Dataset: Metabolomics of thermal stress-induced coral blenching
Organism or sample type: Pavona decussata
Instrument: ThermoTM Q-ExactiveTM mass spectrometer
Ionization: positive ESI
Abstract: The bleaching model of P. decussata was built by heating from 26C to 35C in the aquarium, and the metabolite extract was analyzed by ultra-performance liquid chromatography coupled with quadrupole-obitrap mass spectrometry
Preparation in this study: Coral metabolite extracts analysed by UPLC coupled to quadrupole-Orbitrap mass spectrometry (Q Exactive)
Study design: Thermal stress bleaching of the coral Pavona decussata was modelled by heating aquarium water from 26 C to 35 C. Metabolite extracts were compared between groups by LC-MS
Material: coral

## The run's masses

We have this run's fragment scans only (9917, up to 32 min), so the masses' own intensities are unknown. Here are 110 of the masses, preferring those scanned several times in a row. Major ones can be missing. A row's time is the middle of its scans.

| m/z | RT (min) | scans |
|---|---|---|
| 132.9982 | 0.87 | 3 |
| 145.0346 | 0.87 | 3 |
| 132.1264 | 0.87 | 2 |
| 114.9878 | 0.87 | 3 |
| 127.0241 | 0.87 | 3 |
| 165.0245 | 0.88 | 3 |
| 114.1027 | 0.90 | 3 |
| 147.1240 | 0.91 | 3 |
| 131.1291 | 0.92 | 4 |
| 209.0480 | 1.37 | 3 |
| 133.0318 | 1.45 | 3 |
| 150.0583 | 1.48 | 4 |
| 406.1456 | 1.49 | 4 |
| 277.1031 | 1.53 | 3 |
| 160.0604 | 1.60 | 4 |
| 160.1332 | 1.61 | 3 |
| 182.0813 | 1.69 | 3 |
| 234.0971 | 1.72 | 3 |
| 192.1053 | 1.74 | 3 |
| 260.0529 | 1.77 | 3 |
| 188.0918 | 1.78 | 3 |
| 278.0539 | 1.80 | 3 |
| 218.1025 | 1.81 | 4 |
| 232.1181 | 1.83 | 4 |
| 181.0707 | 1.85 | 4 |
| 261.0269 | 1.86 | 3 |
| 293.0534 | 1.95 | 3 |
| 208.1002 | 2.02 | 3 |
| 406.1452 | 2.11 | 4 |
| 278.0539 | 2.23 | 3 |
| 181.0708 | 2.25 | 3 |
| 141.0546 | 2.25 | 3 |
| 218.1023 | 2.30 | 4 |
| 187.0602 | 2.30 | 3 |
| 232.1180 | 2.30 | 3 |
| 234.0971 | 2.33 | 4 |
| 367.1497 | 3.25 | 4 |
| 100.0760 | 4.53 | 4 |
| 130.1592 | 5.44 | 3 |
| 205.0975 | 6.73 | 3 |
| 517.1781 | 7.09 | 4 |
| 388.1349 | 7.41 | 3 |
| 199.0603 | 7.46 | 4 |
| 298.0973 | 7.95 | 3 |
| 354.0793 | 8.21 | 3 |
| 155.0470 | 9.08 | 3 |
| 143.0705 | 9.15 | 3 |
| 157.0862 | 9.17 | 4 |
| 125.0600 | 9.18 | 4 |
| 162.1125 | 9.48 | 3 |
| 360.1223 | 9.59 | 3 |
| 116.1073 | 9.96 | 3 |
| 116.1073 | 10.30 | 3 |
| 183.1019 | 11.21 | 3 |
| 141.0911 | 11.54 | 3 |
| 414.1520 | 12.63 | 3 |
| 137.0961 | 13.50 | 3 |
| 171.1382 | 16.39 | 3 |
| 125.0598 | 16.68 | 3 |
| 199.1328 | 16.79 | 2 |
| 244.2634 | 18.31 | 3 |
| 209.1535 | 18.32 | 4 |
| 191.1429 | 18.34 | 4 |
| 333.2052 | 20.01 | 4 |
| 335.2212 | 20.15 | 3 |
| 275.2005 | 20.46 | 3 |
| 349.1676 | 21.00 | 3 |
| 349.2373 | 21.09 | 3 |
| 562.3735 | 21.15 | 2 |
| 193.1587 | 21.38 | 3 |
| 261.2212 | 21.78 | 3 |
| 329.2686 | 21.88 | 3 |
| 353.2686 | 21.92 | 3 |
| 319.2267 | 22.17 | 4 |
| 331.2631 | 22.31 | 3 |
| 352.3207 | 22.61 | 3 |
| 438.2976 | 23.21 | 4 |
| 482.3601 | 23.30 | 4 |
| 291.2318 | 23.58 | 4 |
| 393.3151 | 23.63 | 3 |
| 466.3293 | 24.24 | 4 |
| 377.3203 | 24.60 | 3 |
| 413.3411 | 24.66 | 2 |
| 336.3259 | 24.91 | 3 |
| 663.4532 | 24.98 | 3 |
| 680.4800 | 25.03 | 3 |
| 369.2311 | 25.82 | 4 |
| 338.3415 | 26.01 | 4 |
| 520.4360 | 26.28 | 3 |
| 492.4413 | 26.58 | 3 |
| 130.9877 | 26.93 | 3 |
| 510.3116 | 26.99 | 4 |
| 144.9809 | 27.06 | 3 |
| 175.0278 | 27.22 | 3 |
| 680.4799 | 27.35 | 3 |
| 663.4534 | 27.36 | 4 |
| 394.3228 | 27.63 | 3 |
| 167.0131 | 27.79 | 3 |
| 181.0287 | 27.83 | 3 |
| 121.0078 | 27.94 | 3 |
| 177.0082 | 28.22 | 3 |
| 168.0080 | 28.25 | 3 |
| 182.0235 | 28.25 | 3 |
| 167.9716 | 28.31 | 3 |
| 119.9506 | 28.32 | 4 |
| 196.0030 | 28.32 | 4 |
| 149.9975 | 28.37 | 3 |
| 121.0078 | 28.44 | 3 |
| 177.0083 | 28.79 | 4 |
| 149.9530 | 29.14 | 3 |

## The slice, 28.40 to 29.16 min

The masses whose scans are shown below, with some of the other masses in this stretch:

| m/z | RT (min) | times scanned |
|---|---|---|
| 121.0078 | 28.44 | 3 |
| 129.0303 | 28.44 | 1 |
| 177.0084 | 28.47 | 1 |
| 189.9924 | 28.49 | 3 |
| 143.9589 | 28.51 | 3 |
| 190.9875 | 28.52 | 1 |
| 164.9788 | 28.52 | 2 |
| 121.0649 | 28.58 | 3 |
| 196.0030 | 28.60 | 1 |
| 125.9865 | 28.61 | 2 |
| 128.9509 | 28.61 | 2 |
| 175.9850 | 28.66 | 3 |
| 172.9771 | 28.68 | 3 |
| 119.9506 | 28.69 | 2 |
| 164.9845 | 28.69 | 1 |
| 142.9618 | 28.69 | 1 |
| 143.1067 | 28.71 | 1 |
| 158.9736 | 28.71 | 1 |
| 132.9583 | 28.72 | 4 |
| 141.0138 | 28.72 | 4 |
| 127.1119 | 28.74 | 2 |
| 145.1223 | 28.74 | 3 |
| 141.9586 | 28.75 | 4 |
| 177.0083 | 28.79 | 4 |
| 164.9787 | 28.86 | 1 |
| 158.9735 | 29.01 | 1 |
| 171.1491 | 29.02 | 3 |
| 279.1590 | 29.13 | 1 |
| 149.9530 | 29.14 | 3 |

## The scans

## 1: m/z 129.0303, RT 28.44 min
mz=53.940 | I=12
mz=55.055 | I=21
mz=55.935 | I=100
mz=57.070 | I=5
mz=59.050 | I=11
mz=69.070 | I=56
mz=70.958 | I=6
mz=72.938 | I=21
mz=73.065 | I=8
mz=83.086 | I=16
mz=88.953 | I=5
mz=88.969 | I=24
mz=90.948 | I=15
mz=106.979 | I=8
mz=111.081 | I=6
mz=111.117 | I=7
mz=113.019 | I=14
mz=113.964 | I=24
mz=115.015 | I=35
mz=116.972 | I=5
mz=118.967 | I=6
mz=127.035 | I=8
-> Formula: undetermined. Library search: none.

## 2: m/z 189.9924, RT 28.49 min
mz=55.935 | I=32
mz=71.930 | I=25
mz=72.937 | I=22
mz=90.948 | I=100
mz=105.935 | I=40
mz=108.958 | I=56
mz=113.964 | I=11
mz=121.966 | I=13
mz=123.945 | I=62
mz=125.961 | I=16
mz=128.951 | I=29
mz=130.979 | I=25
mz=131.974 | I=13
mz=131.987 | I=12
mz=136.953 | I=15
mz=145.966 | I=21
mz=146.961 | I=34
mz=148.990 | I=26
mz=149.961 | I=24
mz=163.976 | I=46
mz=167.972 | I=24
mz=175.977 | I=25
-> Likely inorganic or metal-containing ion. Confidence 0.80.

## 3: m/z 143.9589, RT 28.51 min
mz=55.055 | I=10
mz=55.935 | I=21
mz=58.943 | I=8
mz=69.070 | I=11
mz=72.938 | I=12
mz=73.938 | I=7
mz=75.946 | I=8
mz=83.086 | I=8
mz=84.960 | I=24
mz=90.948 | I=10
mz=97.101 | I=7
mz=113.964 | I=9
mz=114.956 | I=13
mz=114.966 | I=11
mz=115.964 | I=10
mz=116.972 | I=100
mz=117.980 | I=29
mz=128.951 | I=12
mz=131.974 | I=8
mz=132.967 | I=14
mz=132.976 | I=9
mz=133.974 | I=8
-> Likely inorganic or metal-containing ion. Confidence 0.80.

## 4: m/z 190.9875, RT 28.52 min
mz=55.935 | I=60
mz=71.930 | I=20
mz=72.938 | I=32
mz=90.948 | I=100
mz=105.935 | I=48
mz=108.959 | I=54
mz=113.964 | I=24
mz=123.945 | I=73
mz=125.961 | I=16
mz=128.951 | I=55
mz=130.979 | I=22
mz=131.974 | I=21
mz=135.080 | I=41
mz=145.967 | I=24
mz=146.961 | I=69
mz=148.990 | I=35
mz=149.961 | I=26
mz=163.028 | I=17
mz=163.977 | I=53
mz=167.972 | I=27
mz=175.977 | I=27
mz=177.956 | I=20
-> Likely inorganic or metal-containing ion. Confidence 0.80.

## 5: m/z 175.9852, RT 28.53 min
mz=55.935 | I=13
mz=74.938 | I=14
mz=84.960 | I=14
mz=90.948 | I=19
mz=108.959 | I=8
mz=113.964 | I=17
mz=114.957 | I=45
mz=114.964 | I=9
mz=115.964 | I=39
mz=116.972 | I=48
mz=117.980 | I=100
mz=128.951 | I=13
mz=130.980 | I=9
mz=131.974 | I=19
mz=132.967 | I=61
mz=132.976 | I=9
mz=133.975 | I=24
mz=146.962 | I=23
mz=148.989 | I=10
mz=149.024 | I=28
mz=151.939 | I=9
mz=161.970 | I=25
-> Likely inorganic or metal-containing ion. Confidence 0.80.

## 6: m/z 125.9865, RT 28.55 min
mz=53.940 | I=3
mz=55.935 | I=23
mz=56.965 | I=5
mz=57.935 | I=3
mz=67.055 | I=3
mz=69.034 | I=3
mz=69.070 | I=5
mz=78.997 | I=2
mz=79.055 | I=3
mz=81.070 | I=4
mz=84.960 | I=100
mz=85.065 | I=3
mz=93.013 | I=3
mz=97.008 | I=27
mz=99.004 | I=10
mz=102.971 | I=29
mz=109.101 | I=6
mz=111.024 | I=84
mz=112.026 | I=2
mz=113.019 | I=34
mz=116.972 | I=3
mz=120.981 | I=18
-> Formula: undetermined. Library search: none.

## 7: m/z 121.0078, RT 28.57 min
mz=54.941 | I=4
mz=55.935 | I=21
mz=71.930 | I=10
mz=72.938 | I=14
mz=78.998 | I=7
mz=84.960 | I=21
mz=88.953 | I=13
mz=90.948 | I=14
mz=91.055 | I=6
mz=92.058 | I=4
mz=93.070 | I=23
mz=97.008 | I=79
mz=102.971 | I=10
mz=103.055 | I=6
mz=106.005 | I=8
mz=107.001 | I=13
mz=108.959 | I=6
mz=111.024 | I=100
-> Reads as calcium adduct ion (CaC4H5N2+). Confidence 0.76.

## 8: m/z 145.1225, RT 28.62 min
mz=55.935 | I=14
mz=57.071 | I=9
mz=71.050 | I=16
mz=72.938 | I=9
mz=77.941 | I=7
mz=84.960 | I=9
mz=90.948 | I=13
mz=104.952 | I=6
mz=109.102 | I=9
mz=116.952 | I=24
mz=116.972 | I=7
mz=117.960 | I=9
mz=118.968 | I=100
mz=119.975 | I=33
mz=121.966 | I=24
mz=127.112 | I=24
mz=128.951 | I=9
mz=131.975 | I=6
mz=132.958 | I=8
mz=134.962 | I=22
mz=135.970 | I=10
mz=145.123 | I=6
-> Ion C8H17O2+, likely [M+H]+ of C8H16O2; structure open. Much of the strong signal is not assigned to this ion.

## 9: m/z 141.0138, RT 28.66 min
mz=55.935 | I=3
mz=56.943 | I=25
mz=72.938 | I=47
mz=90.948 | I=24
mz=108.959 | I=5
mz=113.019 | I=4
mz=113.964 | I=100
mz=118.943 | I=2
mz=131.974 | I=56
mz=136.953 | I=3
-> Likely inorganic or metal-containing ion. Confidence 0.80.

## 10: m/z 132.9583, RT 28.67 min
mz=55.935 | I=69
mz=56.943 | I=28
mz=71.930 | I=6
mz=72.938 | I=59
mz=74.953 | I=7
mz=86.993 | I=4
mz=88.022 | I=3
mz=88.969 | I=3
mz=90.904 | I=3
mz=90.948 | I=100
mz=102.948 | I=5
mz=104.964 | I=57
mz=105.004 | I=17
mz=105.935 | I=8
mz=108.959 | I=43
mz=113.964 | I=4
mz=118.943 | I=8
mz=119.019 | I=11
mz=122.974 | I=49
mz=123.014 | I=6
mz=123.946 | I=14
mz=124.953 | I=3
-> Likely inorganic or metal-containing ion. Confidence 0.80.

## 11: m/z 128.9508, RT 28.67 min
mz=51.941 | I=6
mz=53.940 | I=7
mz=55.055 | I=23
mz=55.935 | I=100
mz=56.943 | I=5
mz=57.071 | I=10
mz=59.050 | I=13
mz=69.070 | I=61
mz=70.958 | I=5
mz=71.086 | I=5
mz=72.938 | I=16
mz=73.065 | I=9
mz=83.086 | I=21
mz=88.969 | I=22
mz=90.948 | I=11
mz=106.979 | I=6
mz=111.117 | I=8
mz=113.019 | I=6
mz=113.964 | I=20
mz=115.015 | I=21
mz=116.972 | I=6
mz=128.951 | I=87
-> Formula: undetermined. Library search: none.

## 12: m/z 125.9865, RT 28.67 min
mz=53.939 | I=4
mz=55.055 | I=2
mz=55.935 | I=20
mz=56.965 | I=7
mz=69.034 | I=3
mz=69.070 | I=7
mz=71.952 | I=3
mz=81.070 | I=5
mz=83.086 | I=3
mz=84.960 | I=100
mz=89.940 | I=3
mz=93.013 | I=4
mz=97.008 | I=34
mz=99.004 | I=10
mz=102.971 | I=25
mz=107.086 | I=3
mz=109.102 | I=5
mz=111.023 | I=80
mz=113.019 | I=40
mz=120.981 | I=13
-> Reads as calcium adduct ion (CaC3H4NO2+). Confidence 0.57.

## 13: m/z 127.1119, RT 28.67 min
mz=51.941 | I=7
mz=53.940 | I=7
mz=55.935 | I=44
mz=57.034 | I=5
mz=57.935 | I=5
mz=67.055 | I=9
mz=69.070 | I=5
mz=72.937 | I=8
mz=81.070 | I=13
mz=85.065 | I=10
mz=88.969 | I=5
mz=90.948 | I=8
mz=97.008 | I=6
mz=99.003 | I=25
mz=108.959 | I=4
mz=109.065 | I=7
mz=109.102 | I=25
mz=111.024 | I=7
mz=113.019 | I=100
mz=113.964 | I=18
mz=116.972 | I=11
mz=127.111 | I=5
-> Ion C8H15O+, likely [M+H]+ of C8H14O; structure open. Much of the strong signal is not assigned to this ion.

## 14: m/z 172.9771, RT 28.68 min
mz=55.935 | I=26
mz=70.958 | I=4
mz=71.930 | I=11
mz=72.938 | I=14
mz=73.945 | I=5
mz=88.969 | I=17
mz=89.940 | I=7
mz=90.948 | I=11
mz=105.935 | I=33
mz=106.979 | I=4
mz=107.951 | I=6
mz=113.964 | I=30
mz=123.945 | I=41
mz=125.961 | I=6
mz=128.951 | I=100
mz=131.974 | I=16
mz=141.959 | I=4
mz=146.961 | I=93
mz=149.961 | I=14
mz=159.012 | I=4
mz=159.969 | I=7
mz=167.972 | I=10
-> Likely inorganic or metal-containing ion. Confidence 0.80.

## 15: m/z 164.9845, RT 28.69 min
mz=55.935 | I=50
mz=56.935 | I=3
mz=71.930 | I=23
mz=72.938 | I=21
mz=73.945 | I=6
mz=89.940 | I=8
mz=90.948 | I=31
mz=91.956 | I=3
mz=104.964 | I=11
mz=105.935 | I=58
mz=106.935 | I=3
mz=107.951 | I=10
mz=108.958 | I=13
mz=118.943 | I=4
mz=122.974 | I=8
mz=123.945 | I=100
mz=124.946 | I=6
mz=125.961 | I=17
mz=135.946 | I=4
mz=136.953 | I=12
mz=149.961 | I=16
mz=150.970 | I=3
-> Likely inorganic or metal-containing ion. Confidence 0.80.

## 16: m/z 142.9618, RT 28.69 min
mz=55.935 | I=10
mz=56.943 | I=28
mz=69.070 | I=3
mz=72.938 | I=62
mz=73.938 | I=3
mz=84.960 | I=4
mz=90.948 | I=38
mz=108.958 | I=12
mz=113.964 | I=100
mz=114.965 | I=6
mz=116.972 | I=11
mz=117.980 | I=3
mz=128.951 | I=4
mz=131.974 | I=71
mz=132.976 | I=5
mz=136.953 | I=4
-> Likely inorganic or metal-containing ion. Confidence 0.80.

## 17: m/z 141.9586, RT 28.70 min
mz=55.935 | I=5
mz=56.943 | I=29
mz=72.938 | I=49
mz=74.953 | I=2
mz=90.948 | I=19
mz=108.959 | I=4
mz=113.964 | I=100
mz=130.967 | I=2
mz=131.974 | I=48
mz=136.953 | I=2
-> Likely inorganic or metal-containing ion. Confidence 0.80.

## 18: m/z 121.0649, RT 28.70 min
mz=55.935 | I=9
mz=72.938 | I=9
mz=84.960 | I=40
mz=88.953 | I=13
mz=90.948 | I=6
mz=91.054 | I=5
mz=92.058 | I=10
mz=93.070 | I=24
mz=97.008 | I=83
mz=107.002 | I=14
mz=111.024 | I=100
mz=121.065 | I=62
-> Ion formula probably C8H9O+. The call may need more than this one scan. Much of the strong signal is not assigned to this ion.

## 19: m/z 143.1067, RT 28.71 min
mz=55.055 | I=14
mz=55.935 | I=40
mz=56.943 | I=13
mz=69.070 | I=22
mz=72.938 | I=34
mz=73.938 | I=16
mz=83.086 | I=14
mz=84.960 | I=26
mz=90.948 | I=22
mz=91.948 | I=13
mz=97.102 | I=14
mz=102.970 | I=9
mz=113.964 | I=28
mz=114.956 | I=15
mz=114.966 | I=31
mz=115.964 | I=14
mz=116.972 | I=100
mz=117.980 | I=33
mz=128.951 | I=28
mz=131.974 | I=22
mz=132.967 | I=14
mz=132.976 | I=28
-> Ion C8H15O2+, likely [M+H]+ of C8H14O2; structure open. Much of the strong signal is not assigned to this ion.

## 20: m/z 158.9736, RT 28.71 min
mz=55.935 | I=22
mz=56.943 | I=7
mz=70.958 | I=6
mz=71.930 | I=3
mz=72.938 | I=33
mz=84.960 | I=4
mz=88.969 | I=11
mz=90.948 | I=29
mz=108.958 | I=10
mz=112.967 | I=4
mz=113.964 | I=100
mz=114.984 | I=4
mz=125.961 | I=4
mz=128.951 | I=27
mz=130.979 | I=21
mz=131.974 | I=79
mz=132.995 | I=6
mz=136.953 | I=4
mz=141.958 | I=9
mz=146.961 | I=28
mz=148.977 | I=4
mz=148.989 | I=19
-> Likely inorganic or metal-containing ion. Confidence 0.80.

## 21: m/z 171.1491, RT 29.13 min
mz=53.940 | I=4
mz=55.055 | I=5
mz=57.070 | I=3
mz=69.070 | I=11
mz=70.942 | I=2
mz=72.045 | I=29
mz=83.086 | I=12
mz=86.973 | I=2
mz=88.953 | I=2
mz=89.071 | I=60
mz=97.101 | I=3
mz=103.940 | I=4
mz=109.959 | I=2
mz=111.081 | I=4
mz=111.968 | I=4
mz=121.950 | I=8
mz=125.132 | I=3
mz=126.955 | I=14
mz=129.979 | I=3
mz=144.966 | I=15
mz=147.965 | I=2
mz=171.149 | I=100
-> Ion C9H19N2O+, likely [M+H]+ of C9H18N2O; structure open. Confidence 0.91.
Annotated peaks: 171.149 precursor; 111.081 C7H11O+ loss of C2H8N2; 97.101 C7H13+ loss of C2H6N2O; 89.071 C3H9N2O+ loss of C6H10; 83.086 C6H11+ loss of C3H8N2O; 72.045 C3H6NO+ loss of C6H13N; 69.070 C5H9+; 57.070 C4H9+; 55.055 C4H7+

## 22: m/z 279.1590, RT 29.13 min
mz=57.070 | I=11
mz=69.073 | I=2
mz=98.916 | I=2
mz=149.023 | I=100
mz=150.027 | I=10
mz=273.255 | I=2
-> Ion C16H23O4+, likely [M+H]+ of C16H22O4; structure open. Confidence 1.00.
Annotated peaks: 149.023 C8H5O3+; 57.070 C4H9+

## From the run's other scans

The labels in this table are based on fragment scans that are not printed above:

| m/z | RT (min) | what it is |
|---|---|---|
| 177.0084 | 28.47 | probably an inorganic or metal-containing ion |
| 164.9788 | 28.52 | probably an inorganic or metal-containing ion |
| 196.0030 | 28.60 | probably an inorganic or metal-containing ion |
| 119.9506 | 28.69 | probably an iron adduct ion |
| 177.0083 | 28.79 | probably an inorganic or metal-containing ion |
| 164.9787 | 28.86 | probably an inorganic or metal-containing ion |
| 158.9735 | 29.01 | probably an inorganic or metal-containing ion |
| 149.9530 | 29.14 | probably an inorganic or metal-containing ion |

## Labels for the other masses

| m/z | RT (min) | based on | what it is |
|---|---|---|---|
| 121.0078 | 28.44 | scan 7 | probably a calcium adduct ion |
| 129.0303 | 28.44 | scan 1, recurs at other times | unknown (perhaps background, or a peak's tail) |
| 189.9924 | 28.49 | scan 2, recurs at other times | probably an inorganic or metal-containing ion (perhaps background, or a peak's tail) |
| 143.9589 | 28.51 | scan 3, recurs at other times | probably an inorganic or metal-containing ion (perhaps background, or a peak's tail) |
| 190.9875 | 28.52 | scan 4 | probably an inorganic or metal-containing ion |
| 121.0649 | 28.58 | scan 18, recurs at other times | tentatively C8H9O+ (the spectrum may be mixed) (perhaps background, or a peak's tail) |
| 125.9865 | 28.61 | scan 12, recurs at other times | probably a calcium adduct ion (perhaps background, or a peak's tail) |
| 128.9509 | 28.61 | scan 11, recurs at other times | unknown (perhaps background, or a peak's tail) |
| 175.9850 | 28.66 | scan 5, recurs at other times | probably an inorganic or metal-containing ion (perhaps background, or a peak's tail) |
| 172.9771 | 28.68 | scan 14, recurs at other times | probably an inorganic or metal-containing ion (perhaps background, or a peak's tail) |
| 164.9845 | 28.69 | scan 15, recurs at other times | probably an inorganic or metal-containing ion (perhaps background, or a peak's tail) |
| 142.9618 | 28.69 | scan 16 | probably an inorganic or metal-containing ion |
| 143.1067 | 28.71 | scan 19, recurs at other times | probably C8H14O2 [M+H]+ (the spectrum may be mixed) (perhaps background, or a peak's tail) |
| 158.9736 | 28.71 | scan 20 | probably an inorganic or metal-containing ion |
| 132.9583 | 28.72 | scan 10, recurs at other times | probably an inorganic or metal-containing ion (perhaps background, or a peak's tail) |
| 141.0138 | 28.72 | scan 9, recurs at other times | probably an inorganic or metal-containing ion (perhaps background, or a peak's tail) |
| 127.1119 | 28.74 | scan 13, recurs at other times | probably C8H14O [M+H]+ (the spectrum may be mixed) (perhaps background, or a peak's tail) |
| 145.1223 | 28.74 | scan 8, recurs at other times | probably C8H16O2 [M+H]+ (the spectrum may be mixed) (perhaps background, or a peak's tail) |
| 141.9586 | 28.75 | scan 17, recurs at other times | probably an inorganic or metal-containing ion (perhaps background, or a peak's tail) |
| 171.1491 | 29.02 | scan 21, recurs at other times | probably C9H18N2O [M+H]+ (perhaps background, or a peak's tail) |
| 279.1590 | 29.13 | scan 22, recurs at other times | probably C16H22O4 [M+H]+ (perhaps background, or a peak's tail) |